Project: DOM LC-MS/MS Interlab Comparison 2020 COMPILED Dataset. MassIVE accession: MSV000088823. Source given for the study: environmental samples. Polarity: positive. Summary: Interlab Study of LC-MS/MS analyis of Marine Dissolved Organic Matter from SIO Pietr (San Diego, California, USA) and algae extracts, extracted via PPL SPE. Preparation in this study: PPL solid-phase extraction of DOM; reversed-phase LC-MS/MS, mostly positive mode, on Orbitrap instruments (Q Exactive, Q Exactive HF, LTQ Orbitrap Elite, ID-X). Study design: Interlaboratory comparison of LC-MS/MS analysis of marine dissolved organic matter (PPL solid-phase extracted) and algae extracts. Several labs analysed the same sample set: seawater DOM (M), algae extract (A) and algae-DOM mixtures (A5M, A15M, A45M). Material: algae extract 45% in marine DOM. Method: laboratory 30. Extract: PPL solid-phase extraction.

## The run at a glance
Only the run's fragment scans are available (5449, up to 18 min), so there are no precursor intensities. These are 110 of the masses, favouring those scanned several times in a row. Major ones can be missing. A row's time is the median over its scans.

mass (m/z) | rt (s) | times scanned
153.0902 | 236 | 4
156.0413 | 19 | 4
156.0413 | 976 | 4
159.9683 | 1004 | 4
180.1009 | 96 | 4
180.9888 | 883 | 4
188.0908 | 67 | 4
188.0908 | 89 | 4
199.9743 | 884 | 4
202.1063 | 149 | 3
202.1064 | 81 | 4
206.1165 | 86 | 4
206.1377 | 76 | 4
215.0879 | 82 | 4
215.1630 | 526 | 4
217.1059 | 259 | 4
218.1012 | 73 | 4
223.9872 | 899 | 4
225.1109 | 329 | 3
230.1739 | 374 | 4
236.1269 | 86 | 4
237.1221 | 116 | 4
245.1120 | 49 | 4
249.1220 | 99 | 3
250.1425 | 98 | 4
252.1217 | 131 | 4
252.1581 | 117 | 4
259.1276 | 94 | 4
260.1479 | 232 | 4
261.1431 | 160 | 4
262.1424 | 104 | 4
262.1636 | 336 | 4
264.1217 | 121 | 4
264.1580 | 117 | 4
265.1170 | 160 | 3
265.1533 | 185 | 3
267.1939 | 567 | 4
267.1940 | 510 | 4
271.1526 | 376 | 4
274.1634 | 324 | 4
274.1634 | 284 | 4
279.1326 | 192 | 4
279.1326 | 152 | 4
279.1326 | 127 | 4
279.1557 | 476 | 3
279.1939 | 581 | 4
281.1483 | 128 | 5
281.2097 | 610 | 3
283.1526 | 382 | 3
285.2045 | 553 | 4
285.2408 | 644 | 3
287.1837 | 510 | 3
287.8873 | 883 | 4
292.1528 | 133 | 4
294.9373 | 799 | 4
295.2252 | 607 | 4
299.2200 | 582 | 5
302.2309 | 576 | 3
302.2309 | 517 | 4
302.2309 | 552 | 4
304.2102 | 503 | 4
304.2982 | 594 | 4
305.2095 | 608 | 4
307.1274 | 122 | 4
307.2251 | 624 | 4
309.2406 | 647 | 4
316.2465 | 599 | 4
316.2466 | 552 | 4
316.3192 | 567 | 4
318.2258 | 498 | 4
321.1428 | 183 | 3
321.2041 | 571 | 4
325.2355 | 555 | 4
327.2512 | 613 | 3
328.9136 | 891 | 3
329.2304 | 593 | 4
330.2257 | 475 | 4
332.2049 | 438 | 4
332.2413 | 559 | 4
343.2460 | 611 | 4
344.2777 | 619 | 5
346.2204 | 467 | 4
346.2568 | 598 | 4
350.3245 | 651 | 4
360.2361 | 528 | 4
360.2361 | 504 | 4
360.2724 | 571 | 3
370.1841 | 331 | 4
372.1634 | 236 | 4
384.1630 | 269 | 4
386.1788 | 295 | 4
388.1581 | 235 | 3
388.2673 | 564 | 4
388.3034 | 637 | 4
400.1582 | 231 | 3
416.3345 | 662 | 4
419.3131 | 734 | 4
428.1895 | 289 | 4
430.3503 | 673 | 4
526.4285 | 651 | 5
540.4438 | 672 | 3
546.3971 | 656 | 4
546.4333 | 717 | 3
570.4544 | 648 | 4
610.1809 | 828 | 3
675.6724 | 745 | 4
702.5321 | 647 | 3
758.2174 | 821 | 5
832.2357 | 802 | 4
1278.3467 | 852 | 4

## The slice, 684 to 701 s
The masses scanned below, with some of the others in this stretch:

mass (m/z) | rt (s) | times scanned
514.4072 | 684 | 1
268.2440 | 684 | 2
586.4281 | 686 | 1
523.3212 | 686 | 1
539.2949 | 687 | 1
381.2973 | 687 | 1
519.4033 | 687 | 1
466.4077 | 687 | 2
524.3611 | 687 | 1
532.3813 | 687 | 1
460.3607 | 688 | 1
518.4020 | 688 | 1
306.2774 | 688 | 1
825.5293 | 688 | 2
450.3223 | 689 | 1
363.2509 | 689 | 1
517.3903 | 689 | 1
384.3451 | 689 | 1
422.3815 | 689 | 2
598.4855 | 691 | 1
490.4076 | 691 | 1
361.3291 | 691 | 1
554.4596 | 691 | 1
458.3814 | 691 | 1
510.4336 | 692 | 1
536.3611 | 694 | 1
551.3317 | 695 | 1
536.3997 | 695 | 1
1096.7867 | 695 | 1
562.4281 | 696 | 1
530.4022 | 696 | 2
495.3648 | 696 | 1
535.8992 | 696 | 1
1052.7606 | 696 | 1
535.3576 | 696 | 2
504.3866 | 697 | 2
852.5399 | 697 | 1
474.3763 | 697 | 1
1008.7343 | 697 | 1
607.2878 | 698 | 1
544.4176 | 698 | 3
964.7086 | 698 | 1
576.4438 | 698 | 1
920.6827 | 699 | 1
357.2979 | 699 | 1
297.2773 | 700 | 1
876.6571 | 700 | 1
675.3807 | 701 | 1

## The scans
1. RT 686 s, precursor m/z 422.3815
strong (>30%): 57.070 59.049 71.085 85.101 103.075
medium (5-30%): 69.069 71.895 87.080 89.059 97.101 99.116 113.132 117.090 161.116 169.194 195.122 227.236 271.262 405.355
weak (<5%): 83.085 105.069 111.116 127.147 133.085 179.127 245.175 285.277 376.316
Likely formula C23H48O5 ([M+NH4]+, ion C23H52NO5+). Confidence 0.92. Likely class: Organooxygen compounds.
Peak formulas, by exact mass:
- m/z 57.070 C4H9+
- m/z 59.049 C3H7O+
- m/z 69.069 C5H9+
- m/z 71.085 C5H11+
- m/z 85.101 C6H13+
- m/z 87.080 C5H11O+
- m/z 97.101 C7H13+
- m/z 99.116 C7H15+
- m/z 103.075 C5H11O2+
- m/z 113.132 C8H17+
- m/z 117.090 C6H13O2+
- m/z 161.116 C8H17O3+
- m/z 169.194 C12H25+
- m/z 195.122 C8H19O5+
- m/z 227.236 C15H31O+
- m/z 405.355 C23H49O5+ loss of NH3

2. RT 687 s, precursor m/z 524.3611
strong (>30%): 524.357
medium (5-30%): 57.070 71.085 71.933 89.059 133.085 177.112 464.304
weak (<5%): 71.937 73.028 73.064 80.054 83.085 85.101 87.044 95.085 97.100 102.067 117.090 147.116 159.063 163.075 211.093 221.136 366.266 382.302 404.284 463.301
By mass alone: 133.085 C6H13O3+, 117.090 C6H13O2+, 89.059 C4H9O2+, 87.044 C4H7O2+, 85.101 C6H13+, 83.085 C6H11+, 73.064 C4H9O+, 73.028 C3H5O2+, 71.085 C5H11+, 57.070 C4H9+. Possible markers: 133.085 (polyethylene glycol unit), 89.059 (polyethylene glycol unit).

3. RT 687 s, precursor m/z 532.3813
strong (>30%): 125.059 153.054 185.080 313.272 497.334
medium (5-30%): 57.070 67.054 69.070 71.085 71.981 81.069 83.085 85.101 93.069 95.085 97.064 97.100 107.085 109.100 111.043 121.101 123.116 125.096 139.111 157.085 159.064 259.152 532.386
Best ion formula, uncertain: C28H54NO8+. This ion alone may not settle the call. Confidence 0.73.
Peak formulas, by exact mass:
- m/z 57.070 C4H9+
- m/z 67.054 C5H7+
- m/z 69.070 C5H9+
- m/z 71.085 C5H11+
- m/z 81.069 C6H9+
- m/z 83.085 C6H11+
- m/z 85.101 C6H13+
- m/z 93.069 C7H9+
- m/z 95.085 C7H11+
- m/z 97.064 C6H9O+
- m/z 97.100 C7H13+
- m/z 107.085 C8H11+
- m/z 109.100 C8H13+
- m/z 111.043 C6H7O2+
- m/z 123.116 C9H15+
- m/z 125.059 C7H9O2+
- m/z 125.096 C8H13O+
- m/z 139.111 C9H15O+
- m/z 153.054 C8H9O3+
- m/z 157.085 C8H13O3+
- m/z 159.064 C7H11O4+
- m/z 185.080 C9H13O4+
- m/z 259.152 C13H23O5+
- m/z 313.272 C19H37O3+
- m/z 532.386 precursor

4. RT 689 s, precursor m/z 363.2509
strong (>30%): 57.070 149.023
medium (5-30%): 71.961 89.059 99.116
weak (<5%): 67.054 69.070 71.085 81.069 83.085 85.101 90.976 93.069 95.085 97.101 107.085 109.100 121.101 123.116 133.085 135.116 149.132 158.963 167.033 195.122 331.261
The ion is C22H35O4+. Confidence 0.99. Likely class: Benzene and substituted derivatives.
Peak formulas, by exact mass:
- m/z 57.070 C4H9+
- m/z 95.085 C7H11+
- m/z 99.116 C7H15+
- m/z 149.023 C8H5O3+
Candidates for C22H34O4 [M+H]+, with the chance of each:
- 0.09 Diisoheptyl phthalate, CC(C)CCCCOC(=O)c1ccccc1C(=O)OCCCCC(C)C
- 0.03 Diheptyl phthalate, CCCCCCCOC(=O)c1ccccc1C(=O)OCCCCCCC
- 0.88 other

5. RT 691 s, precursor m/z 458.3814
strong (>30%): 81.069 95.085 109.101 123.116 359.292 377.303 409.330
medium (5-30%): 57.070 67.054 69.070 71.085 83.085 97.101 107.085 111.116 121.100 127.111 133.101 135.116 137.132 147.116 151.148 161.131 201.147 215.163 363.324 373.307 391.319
Likely formula C26H48O5 ([M+NH4]+, ion C26H52NO5+). Confidence 0.95.
Peak formulas, by exact mass:
- m/z 57.070 C4H9+
- m/z 67.054 C5H7+
- m/z 69.070 C5H9+
- m/z 71.085 C5H11+
- m/z 81.069 C6H9+
- m/z 83.085 C6H11+
- m/z 95.085 C7H11+
- m/z 97.101 C7H13+
- m/z 107.085 C8H11+
- m/z 109.101 C8H13+
- m/z 111.116 C8H15+
- m/z 123.116 C9H15+
- m/z 127.111 C8H15O+
- m/z 133.101 C10H13+
- m/z 135.116 C10H15+
- m/z 137.132 C10H17+
- m/z 147.116 C11H15+
- m/z 151.148 C11H19+
- m/z 161.131 C12H17+
- m/z 201.147 C11H21O3+
- m/z 215.163 C12H23O3+
- m/z 359.292 C24H39O2+
- m/z 363.324 C24H43O2+
- m/z 373.307 C25H41O2+
- m/z 377.303 C24H41O3+
- m/z 391.319 C25H43O3+
- m/z 409.330 C25H45O4+

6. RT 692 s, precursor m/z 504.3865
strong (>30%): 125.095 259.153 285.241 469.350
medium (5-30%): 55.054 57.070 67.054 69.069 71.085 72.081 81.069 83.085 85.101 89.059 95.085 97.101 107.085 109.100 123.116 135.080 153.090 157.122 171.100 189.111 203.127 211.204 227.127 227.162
Best ion formula, uncertain: C27H54NO7+.
Peak formulas, by exact mass:
- m/z 55.054 C4H7+
- m/z 57.070 C4H9+
- m/z 67.054 C5H7+
- m/z 69.069 C5H9+
- m/z 71.085 C5H11+
- m/z 81.069 C6H9+
- m/z 83.085 C6H11+
- m/z 85.101 C6H13+
- m/z 95.085 C7H11+
- m/z 97.101 C7H13+
- m/z 107.085 C8H11+
- m/z 109.100 C8H13+
- m/z 123.116 C9H15+
- m/z 125.095 C8H13O+
- m/z 135.080 C9H11O+
- m/z 153.090 C9H13O2+
- m/z 157.122 C9H17O2+
- m/z 171.100 C9H15O3+
- m/z 189.111 C9H17O4+
- m/z 203.127 C10H19O4+
- m/z 211.204 C14H27O+
- m/z 227.127 C12H19O4+
- m/z 227.162 C13H23O3+
- m/z 259.153 C13H23O5+
- m/z 285.241 C17H33O3+
- m/z 469.350 C27H49O6+ loss of H2O + NH3

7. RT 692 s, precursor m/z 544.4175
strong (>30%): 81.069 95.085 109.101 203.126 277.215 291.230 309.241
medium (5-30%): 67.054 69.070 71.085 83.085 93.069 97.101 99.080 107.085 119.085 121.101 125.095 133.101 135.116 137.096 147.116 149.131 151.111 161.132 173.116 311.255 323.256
Best ion formula, uncertain: C30H58NO7+. Confidence 0.72.
Peak formulas, by exact mass:
- m/z 67.054 C5H7+
- m/z 69.070 C5H9+
- m/z 71.085 C5H11+
- m/z 81.069 C6H9+
- m/z 83.085 C6H11+
- m/z 93.069 C7H9+
- m/z 95.085 C7H11+
- m/z 97.101 C7H13+
- m/z 99.080 C6H11O+
- m/z 107.085 C8H11+
- m/z 109.101 C8H13+
- m/z 119.085 C9H11+
- m/z 125.095 C8H13O+
- m/z 133.101 C10H13+
- m/z 135.116 C10H15+
- m/z 137.096 C9H13O+
- m/z 147.116 C11H15+
- m/z 149.131 C11H17+
- m/z 151.111 C10H15O+
- m/z 161.132 C12H17+
- m/z 173.116 C9H17O3+
- m/z 203.126 C10H19O4+
- m/z 277.215 C18H29O2+
- m/z 291.230 C19H31O2+
- m/z 309.241 C19H33O3+
- m/z 311.255 C19H35O3+
- m/z 323.256 C20H35O3+

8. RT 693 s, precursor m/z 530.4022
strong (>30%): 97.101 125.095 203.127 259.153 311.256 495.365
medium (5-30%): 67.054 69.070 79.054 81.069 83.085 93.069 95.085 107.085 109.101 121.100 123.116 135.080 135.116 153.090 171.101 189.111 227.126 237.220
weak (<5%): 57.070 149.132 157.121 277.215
Likely formula C29H52O7 ([M+NH4]+, ion C29H56NO7+). Confidence 1.00. Likely class: Glycerolipids.
Peak formulas, by exact mass:
- m/z 57.070 C4H9+
- m/z 67.054 C5H7+
- m/z 69.070 C5H9+
- m/z 79.054 C6H7+
- m/z 81.069 C6H9+
- m/z 83.085 C6H11+
- m/z 93.069 C7H9+
- m/z 95.085 C7H11+
- m/z 97.101 C7H13+
- m/z 107.085 C8H11+
- m/z 109.101 C8H13+
- m/z 123.116 C9H15+
- m/z 125.095 C8H13O+
- m/z 135.080 C9H11O+
- m/z 135.116 C10H15+
- m/z 149.132 C11H17+
- m/z 153.090 C9H13O2+
- m/z 157.121 C9H17O2+
- m/z 171.101 C9H15O3+
- m/z 189.111 C9H17O4+
- m/z 203.127 C10H19O4+
- m/z 227.126 C12H19O4+
- m/z 237.220 C16H29O+
- m/z 259.153 C13H23O5+
- m/z 277.215 C18H29O2+
- m/z 311.256 C19H35O3+
- m/z 495.365 C29H51O6+ loss of H2O + NH3

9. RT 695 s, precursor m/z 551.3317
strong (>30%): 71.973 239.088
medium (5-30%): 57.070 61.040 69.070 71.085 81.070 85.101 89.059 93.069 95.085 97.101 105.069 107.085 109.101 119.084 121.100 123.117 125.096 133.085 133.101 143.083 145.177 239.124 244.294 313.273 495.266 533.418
Elutes with scan 8, and the two masses fit one molecule, C29H52O7, as [M+NH4]+ there and [M+K]+ here. From this scan alone: By mass alone: 133.101 C10H13+, 133.085 C6H13O3+, 119.084 C9H11+, 109.101 C8H13+, 107.085 C8H11+, 105.069 C8H9+, 97.101 C7H13+, 95.085 C7H11+, 93.069 C7H9+, 89.059 C4H9O2+, 85.101 C6H13+, 81.070 C6H9+, 71.085 C5H11+, 69.070 C5H9+, 57.070 C4H9+. Possible markers: 89.059 (polyethylene glycol unit).

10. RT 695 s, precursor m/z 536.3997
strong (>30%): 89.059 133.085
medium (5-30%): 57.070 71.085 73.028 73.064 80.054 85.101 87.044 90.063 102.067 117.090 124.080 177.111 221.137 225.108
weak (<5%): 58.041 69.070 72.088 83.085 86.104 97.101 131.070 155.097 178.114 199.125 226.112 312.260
By mass alone: 133.085 C6H13O3+, 117.090 C6H13O2+, 89.059 C4H9O2+, 87.044 C4H7O2+, 85.101 C6H13+, 73.064 C4H9O+, 73.028 C3H5O2+, 71.085 C5H11+, 57.070 C4H9+. Possible markers: 133.085 (polyethylene glycol unit), 89.059 (polyethylene glycol unit).

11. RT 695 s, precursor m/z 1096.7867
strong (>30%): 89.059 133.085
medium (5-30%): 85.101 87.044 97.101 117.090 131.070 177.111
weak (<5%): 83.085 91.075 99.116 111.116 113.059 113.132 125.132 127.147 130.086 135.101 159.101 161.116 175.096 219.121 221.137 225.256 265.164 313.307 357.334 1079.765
[M+NH4]+ of C54H110O20; a weak lead is CCCCCCCCCCCCCCCCOCCOCCOCCOCCOCCOCCOCCOCCOCCOCCOCCOCCOCCOCCOCCOCCOCCOCCOCCO or something close to it. Confidence 0.51.
Peak formulas, by exact mass:
- m/z 85.101 C6H13+
- m/z 87.044 C4H7O2+
- m/z 89.059 C4H9O2+
- m/z 97.101 C7H13+
- m/z 117.090 C6H13O2+
- m/z 131.070 C6H11O3+
- m/z 133.085 C6H13O3+
- m/z 175.096 C8H15O4+
- m/z 177.111 C8H17O4+
- m/z 221.137 C10H21O5+
Candidates for C54H110O20 [M+NH4]+, with the chance of each:
- 0.36 CCCCCCCCCCCCCCCCOCCOCCOCCOCCOCCOCCOCCOCCOCCOCCOCCOCCOCCOCCOCCOCCOCCOCCOCCO
- 0.64 other

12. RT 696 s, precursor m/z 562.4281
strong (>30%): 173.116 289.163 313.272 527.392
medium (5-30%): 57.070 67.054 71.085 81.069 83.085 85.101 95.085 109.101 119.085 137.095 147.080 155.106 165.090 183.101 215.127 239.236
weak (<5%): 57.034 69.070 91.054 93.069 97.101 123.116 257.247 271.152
Likely formula C30H56O8 ([M+NH4]+, ion C30H60NO8+). Confidence 1.00.
Peak formulas, by exact mass:
- m/z 57.070 C4H9+
- m/z 67.054 C5H7+
- m/z 69.070 C5H9+
- m/z 71.085 C5H11+
- m/z 81.069 C6H9+
- m/z 83.085 C6H11+
- m/z 85.101 C6H13+
- m/z 95.085 C7H11+
- m/z 97.101 C7H13+
- m/z 109.101 C8H13+
- m/z 119.085 C9H11+
- m/z 123.116 C9H15+
- m/z 137.095 C9H13O+
- m/z 147.080 C10H11O+
- m/z 155.106 C9H15O2+
- m/z 165.090 C10H13O2+
- m/z 173.116 C9H17O3+
- m/z 183.101 C10H15O3+
- m/z 215.127 C11H19O4+
- m/z 239.236 C16H31O+
- m/z 289.163 C14H25O6+
- m/z 313.272 C19H37O3+
- m/z 527.392 C30H55O7+ loss of H2O + NH3

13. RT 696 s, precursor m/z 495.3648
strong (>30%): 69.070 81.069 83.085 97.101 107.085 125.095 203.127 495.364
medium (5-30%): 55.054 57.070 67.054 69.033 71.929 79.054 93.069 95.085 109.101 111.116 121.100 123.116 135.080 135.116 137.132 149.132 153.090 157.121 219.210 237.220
Appears at about the same time as scan 8, and together they fit one molecule, C29H52O7, as [M+NH4]+ there and [M+H-H2O]+ here. So this ion is probably C29H51O6+.
Peak formulas, by exact mass:
- m/z 55.054 C4H7+
- m/z 57.070 C4H9+
- m/z 67.054 C5H7+
- m/z 69.033 C4H5O+
- m/z 69.070 C5H9+
- m/z 79.054 C6H7+
- m/z 81.069 C6H9+
- m/z 83.085 C6H11+
- m/z 93.069 C7H9+
- m/z 95.085 C7H11+
- m/z 97.101 C7H13+
- m/z 107.085 C8H11+
- m/z 109.101 C8H13+
- m/z 111.116 C8H15+
- m/z 123.116 C9H15+
- m/z 125.095 C8H13O+
- m/z 135.080 C9H11O+
- m/z 135.116 C10H15+
- m/z 137.132 C10H17+
- m/z 149.132 C11H17+
- m/z 153.090 C9H13O2+
- m/z 157.121 C9H17O2+
- m/z 203.127 C10H19O4+
- m/z 219.210 C16H27+
- m/z 237.220 C16H29O+
- m/z 495.364 precursor

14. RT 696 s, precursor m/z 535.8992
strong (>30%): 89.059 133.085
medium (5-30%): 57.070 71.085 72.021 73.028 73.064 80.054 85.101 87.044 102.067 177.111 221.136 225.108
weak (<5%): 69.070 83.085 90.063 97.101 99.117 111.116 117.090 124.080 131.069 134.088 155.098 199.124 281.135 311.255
By mass alone: 133.085 C6H13O3+, 89.059 C4H9O2+, 87.044 C4H7O2+, 85.101 C6H13+, 73.064 C4H9O+, 73.028 C3H5O2+, 71.085 C5H11+, 57.070 C4H9+. Possible markers: 133.085 (polyethylene glycol unit), 89.059 (polyethylene glycol unit).

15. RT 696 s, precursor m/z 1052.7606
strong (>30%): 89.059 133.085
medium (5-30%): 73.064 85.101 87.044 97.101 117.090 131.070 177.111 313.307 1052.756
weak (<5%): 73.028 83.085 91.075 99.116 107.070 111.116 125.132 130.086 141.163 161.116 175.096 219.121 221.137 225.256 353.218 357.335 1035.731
[M+NH4]+ of C52H106O19; a weak lead is CCCCCCCCCCCCCCCCOCCOCCOCCOCCOCCOCCOCCOCCOCCOCCOCCOCCOCCOCCOCCOCCOCCOCCO or something close to it. Confidence 0.68. Likely class: Organooxygen compounds.
Peak formulas, by exact mass:
- m/z 73.064 C4H9O+
- m/z 83.085 C6H11+
- m/z 85.101 C6H13+
- m/z 87.044 C4H7O2+
- m/z 89.059 C4H9O2+
- m/z 97.101 C7H13+
- m/z 117.090 C6H13O2+
- m/z 131.070 C6H11O3+
- m/z 133.085 C6H13O3+
- m/z 177.111 C8H17O4+
- m/z 221.137 C10H21O5+
- m/z 313.307 C20H41O2+
- m/z 1052.756 precursor

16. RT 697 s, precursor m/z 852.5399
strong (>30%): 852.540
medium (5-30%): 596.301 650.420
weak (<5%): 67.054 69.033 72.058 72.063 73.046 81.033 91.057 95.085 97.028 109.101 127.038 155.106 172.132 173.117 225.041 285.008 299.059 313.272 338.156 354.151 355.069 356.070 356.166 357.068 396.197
By mass alone: 173.117 C9H17O3+, 155.106 C9H15O2+, 109.101 C8H13+, 67.054 C5H7+.

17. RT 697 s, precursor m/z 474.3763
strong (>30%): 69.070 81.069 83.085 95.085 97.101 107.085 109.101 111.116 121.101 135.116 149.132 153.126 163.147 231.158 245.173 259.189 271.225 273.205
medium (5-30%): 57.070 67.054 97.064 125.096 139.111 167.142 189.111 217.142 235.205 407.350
The ion is C26H52NO6+. Confidence 0.97. Likely class: Fatty Acyls.
Peak formulas, by exact mass:
- m/z 57.070 C4H9+
- m/z 67.054 C5H7+
- m/z 69.070 C5H9+
- m/z 81.069 C6H9+
- m/z 83.085 C6H11+
- m/z 95.085 C7H11+
- m/z 97.064 C6H9O+
- m/z 97.101 C7H13+
- m/z 107.085 C8H11+
- m/z 109.101 C8H13+
- m/z 111.116 C8H15+
- m/z 125.096 C8H13O+
- m/z 135.116 C10H15+
- m/z 139.111 C9H15O+
- m/z 149.132 C11H17+
- m/z 153.126 C10H17O+
- m/z 163.147 C12H19+
- m/z 167.142 C11H19O+
- m/z 189.111 C9H17O4+
- m/z 217.142 C11H21O4+
- m/z 231.158 C12H23O4+
- m/z 235.205 C16H27O+
- m/z 245.173 C13H25O4+
- m/z 259.189 C14H27O4+
- m/z 271.225 C16H31O3+
- m/z 273.205 C15H29O4+

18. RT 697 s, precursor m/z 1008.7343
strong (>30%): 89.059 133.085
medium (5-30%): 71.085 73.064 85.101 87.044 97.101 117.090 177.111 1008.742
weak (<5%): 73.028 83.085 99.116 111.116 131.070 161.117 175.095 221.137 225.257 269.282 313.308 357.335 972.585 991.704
[M+NH4]+ of C50H102O18; a weak lead is CCCCCCCCCCCCCCCCOCCOCCOCCOCCOCCOCCOCCOCCOCCOCCOCCOCCOCCOCCOCCOCCOCCO or something close to it. Confidence 0.55.
Peak formulas, by exact mass:
- m/z 71.085 C5H11+
- m/z 73.064 C4H9O+
- m/z 83.085 C6H11+
- m/z 85.101 C6H13+
- m/z 87.044 C4H7O2+
- m/z 89.059 C4H9O2+
- m/z 97.101 C7H13+
- m/z 117.090 C6H13O2+
- m/z 131.070 C6H11O3+
- m/z 133.085 C6H13O3+
- m/z 161.117 C8H17O3+
- m/z 177.111 C8H17O4+
- m/z 221.137 C10H21O5+
- m/z 1008.742 precursor

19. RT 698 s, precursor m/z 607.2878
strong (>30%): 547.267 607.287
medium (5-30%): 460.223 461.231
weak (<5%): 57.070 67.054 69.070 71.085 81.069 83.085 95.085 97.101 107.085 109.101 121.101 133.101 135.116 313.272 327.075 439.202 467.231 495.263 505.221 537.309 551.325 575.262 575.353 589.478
Best ion formula, uncertain: C36H39N4O5+. Confidence 0.57.
Peak formulas, by exact mass:
- m/z 57.070 C4H9+
- m/z 67.054 C5H7+
- m/z 69.070 C5H9+
- m/z 71.085 C5H11+
- m/z 81.069 C6H9+
- m/z 83.085 C6H11+
- m/z 95.085 C7H11+
- m/z 107.085 C8H11+
- m/z 109.101 C8H13+
- m/z 133.101 C10H13+
- m/z 135.116 C10H15+
- m/z 327.075 C20H11N2O3+
- m/z 461.231 C30H29N4O+
- m/z 467.231 C30H31N2O3+
- m/z 505.221 C31H29N4O3+
- m/z 547.267 C34H35N4O3+ loss of C2H4O2
- m/z 575.262 C35H35N4O4+ loss of CH4O
- m/z 607.287 precursor

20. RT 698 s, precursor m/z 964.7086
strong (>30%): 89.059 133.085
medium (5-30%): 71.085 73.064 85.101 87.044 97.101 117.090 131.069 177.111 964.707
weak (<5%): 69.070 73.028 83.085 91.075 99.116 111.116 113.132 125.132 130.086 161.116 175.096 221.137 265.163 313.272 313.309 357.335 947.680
Likely formula C48H98O17 ([M+NH4]+, ion C48H102NO17+). Confidence 0.97.
Peak formulas, by exact mass:
- m/z 71.085 C5H11+
- m/z 73.064 C4H9O+
- m/z 85.101 C6H13+
- m/z 87.044 C4H7O2+
- m/z 89.059 C4H9O2+
- m/z 97.101 C7H13+
- m/z 117.090 C6H13O2+
- m/z 131.069 C6H11O3+
- m/z 133.085 C6H13O3+
- m/z 177.111 C8H17O4+
- m/z 313.309 C20H41O2+
- m/z 964.707 precursor

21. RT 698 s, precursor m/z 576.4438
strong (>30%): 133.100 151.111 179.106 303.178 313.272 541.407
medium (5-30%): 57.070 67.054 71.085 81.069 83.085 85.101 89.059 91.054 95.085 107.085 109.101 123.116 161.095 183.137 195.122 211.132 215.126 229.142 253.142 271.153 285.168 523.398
Likely formula C31H58O8 ([M+NH4]+, ion C31H62NO8+). Confidence 0.99.
Peak formulas, by exact mass:
- m/z 57.070 C4H9+
- m/z 67.054 C5H7+
- m/z 71.085 C5H11+
- m/z 81.069 C6H9+
- m/z 83.085 C6H11+
- m/z 85.101 C6H13+
- m/z 91.054 C7H7+
- m/z 95.085 C7H11+
- m/z 107.085 C8H11+
- m/z 109.101 C8H13+
- m/z 123.116 C9H15+
- m/z 133.100 C10H13+
- m/z 151.111 C10H15O+
- m/z 161.095 C11H13O+
- m/z 179.106 C11H15O2+
- m/z 183.137 C11H19O2+
- m/z 195.122 C8H19O5+
- m/z 211.132 C12H19O3+
- m/z 215.126 C11H19O4+
- m/z 229.142 C12H21O4+
- m/z 253.142 C14H21O4+
- m/z 271.153 C14H23O5+
- m/z 285.168 C15H25O5+
- m/z 303.178 C15H27O6+
- m/z 313.272 C19H37O3+
- m/z 523.398 C31H55O6+ loss of 2 H2O + NH3
- m/z 541.407 C31H57O7+ loss of H2O + NH3

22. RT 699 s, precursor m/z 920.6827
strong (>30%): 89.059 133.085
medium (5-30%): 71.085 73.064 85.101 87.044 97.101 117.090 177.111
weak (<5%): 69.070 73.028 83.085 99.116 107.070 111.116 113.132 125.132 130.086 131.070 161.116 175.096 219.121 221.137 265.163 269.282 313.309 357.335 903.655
[M+NH4]+ of C46H94O16; a weak lead is CCCCCCCCCCCCCCCCOCCOCCOCCOCCOCCOCCOCCOCCOCCOCCOCCOCCOCCOCCOCCO or something close to it. Confidence 0.51. Likely class: Organooxygen compounds.
Peak formulas, by exact mass:
- m/z 71.085 C5H11+
- m/z 73.064 C4H9O+
- m/z 83.085 C6H11+
- m/z 85.101 C6H13+
- m/z 87.044 C4H7O2+
- m/z 89.059 C4H9O2+
- m/z 97.101 C7H13+
- m/z 117.090 C6H13O2+
- m/z 131.070 C6H11O3+
- m/z 133.085 C6H13O3+
- m/z 177.111 C8H17O4+
Candidates for C46H94O16 [M+NH4]+, with the chance of each:
- 0.37 CCCCCCCCCCCCCCCCOCCOCCOCCOCCOCCOCCOCCOCCOCCOCCOCCOCCOCCOCCOCCO
- 0.63 other

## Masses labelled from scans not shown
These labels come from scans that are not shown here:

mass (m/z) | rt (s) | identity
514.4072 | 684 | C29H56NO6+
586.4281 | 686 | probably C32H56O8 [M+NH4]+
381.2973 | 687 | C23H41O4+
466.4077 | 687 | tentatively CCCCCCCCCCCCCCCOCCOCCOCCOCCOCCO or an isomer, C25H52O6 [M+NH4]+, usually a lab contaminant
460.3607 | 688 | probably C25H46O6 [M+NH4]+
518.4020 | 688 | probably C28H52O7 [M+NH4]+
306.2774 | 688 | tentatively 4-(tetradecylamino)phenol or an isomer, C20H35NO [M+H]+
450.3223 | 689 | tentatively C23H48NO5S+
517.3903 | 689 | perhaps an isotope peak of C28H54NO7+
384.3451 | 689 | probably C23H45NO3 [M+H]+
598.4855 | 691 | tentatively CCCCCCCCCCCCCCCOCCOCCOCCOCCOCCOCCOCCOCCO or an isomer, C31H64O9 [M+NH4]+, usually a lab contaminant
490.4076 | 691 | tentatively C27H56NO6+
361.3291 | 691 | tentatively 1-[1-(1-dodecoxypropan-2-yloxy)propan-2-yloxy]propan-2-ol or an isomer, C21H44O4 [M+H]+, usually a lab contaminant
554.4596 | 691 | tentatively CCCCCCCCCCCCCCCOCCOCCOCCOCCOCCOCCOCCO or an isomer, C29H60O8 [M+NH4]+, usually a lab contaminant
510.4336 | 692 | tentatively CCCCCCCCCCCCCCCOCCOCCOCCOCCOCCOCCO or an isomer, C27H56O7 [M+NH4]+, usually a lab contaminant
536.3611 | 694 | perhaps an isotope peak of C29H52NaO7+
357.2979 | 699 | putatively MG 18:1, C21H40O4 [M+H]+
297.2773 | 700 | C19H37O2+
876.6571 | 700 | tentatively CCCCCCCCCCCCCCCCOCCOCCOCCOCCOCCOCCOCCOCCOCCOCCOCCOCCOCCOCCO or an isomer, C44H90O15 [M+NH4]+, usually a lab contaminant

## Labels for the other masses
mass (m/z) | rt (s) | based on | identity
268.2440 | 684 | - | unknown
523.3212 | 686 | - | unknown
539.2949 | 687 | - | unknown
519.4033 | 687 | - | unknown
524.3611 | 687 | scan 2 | unknown
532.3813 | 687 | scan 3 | tentatively C28H54NO8+
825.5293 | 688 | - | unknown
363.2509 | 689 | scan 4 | C22H35O4+
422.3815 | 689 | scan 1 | probably C23H48O5 [M+NH4]+
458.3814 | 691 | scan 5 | probably C26H48O5 [M+NH4]+
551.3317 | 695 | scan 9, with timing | probably [M+K]+ of the molecule that gives 530.4022 (C29H52O7)
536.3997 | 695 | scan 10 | unknown
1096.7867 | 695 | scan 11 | tentatively CCCCCCCCCCCCCCCCOCCOCCOCCOCCOCCOCCOCCOCCOCCOCCOCCOCCOCCOCCOCCOCCOCCOCCOCCO or an isomer, C54H110O20 [M+NH4]+, usually a lab contaminant
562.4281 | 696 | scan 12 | probably C30H56O8 [M+NH4]+
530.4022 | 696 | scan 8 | probably C29H52O7 [M+NH4]+
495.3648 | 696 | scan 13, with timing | probably [M+H-H2O]+ of the molecule that gives 530.4022 (C29H52O7)
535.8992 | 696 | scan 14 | unknown
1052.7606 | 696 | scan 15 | tentatively CCCCCCCCCCCCCCCCOCCOCCOCCOCCOCCOCCOCCOCCOCCOCCOCCOCCOCCOCCOCCOCCOCCOCCO or an isomer, C52H106O19 [M+NH4]+, usually a lab contaminant
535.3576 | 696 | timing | probably [M+Na]+ of the molecule that gives 530.4022 (C29H52O7)
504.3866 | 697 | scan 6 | tentatively C27H54NO7+
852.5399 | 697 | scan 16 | unknown
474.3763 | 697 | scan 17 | C26H52NO6+
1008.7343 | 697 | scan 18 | tentatively CCCCCCCCCCCCCCCCOCCOCCOCCOCCOCCOCCOCCOCCOCCOCCOCCOCCOCCOCCOCCOCCOCCO or an isomer, C50H102O18 [M+NH4]+, usually a lab contaminant
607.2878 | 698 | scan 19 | tentatively C36H39N4O5+
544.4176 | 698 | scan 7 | tentatively C30H58NO7+
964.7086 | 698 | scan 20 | probably C48H98O17 [M+NH4]+
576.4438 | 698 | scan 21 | probably C31H58O8 [M+NH4]+
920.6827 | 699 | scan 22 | tentatively CCCCCCCCCCCCCCCCOCCOCCOCCOCCOCCOCCOCCOCCOCCOCCOCCOCCOCCOCCOCCO or an isomer, C46H94O16 [M+NH4]+, usually a lab contaminant
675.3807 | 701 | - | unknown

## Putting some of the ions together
- At 696 s, 4 masses probably come from one molecule, C29H52O7: 530.4022 [M+NH4]+, 535.3576 [M+Na]+, 551.3317 [M+K]+ and 495.3648 [M+H-H2O]+.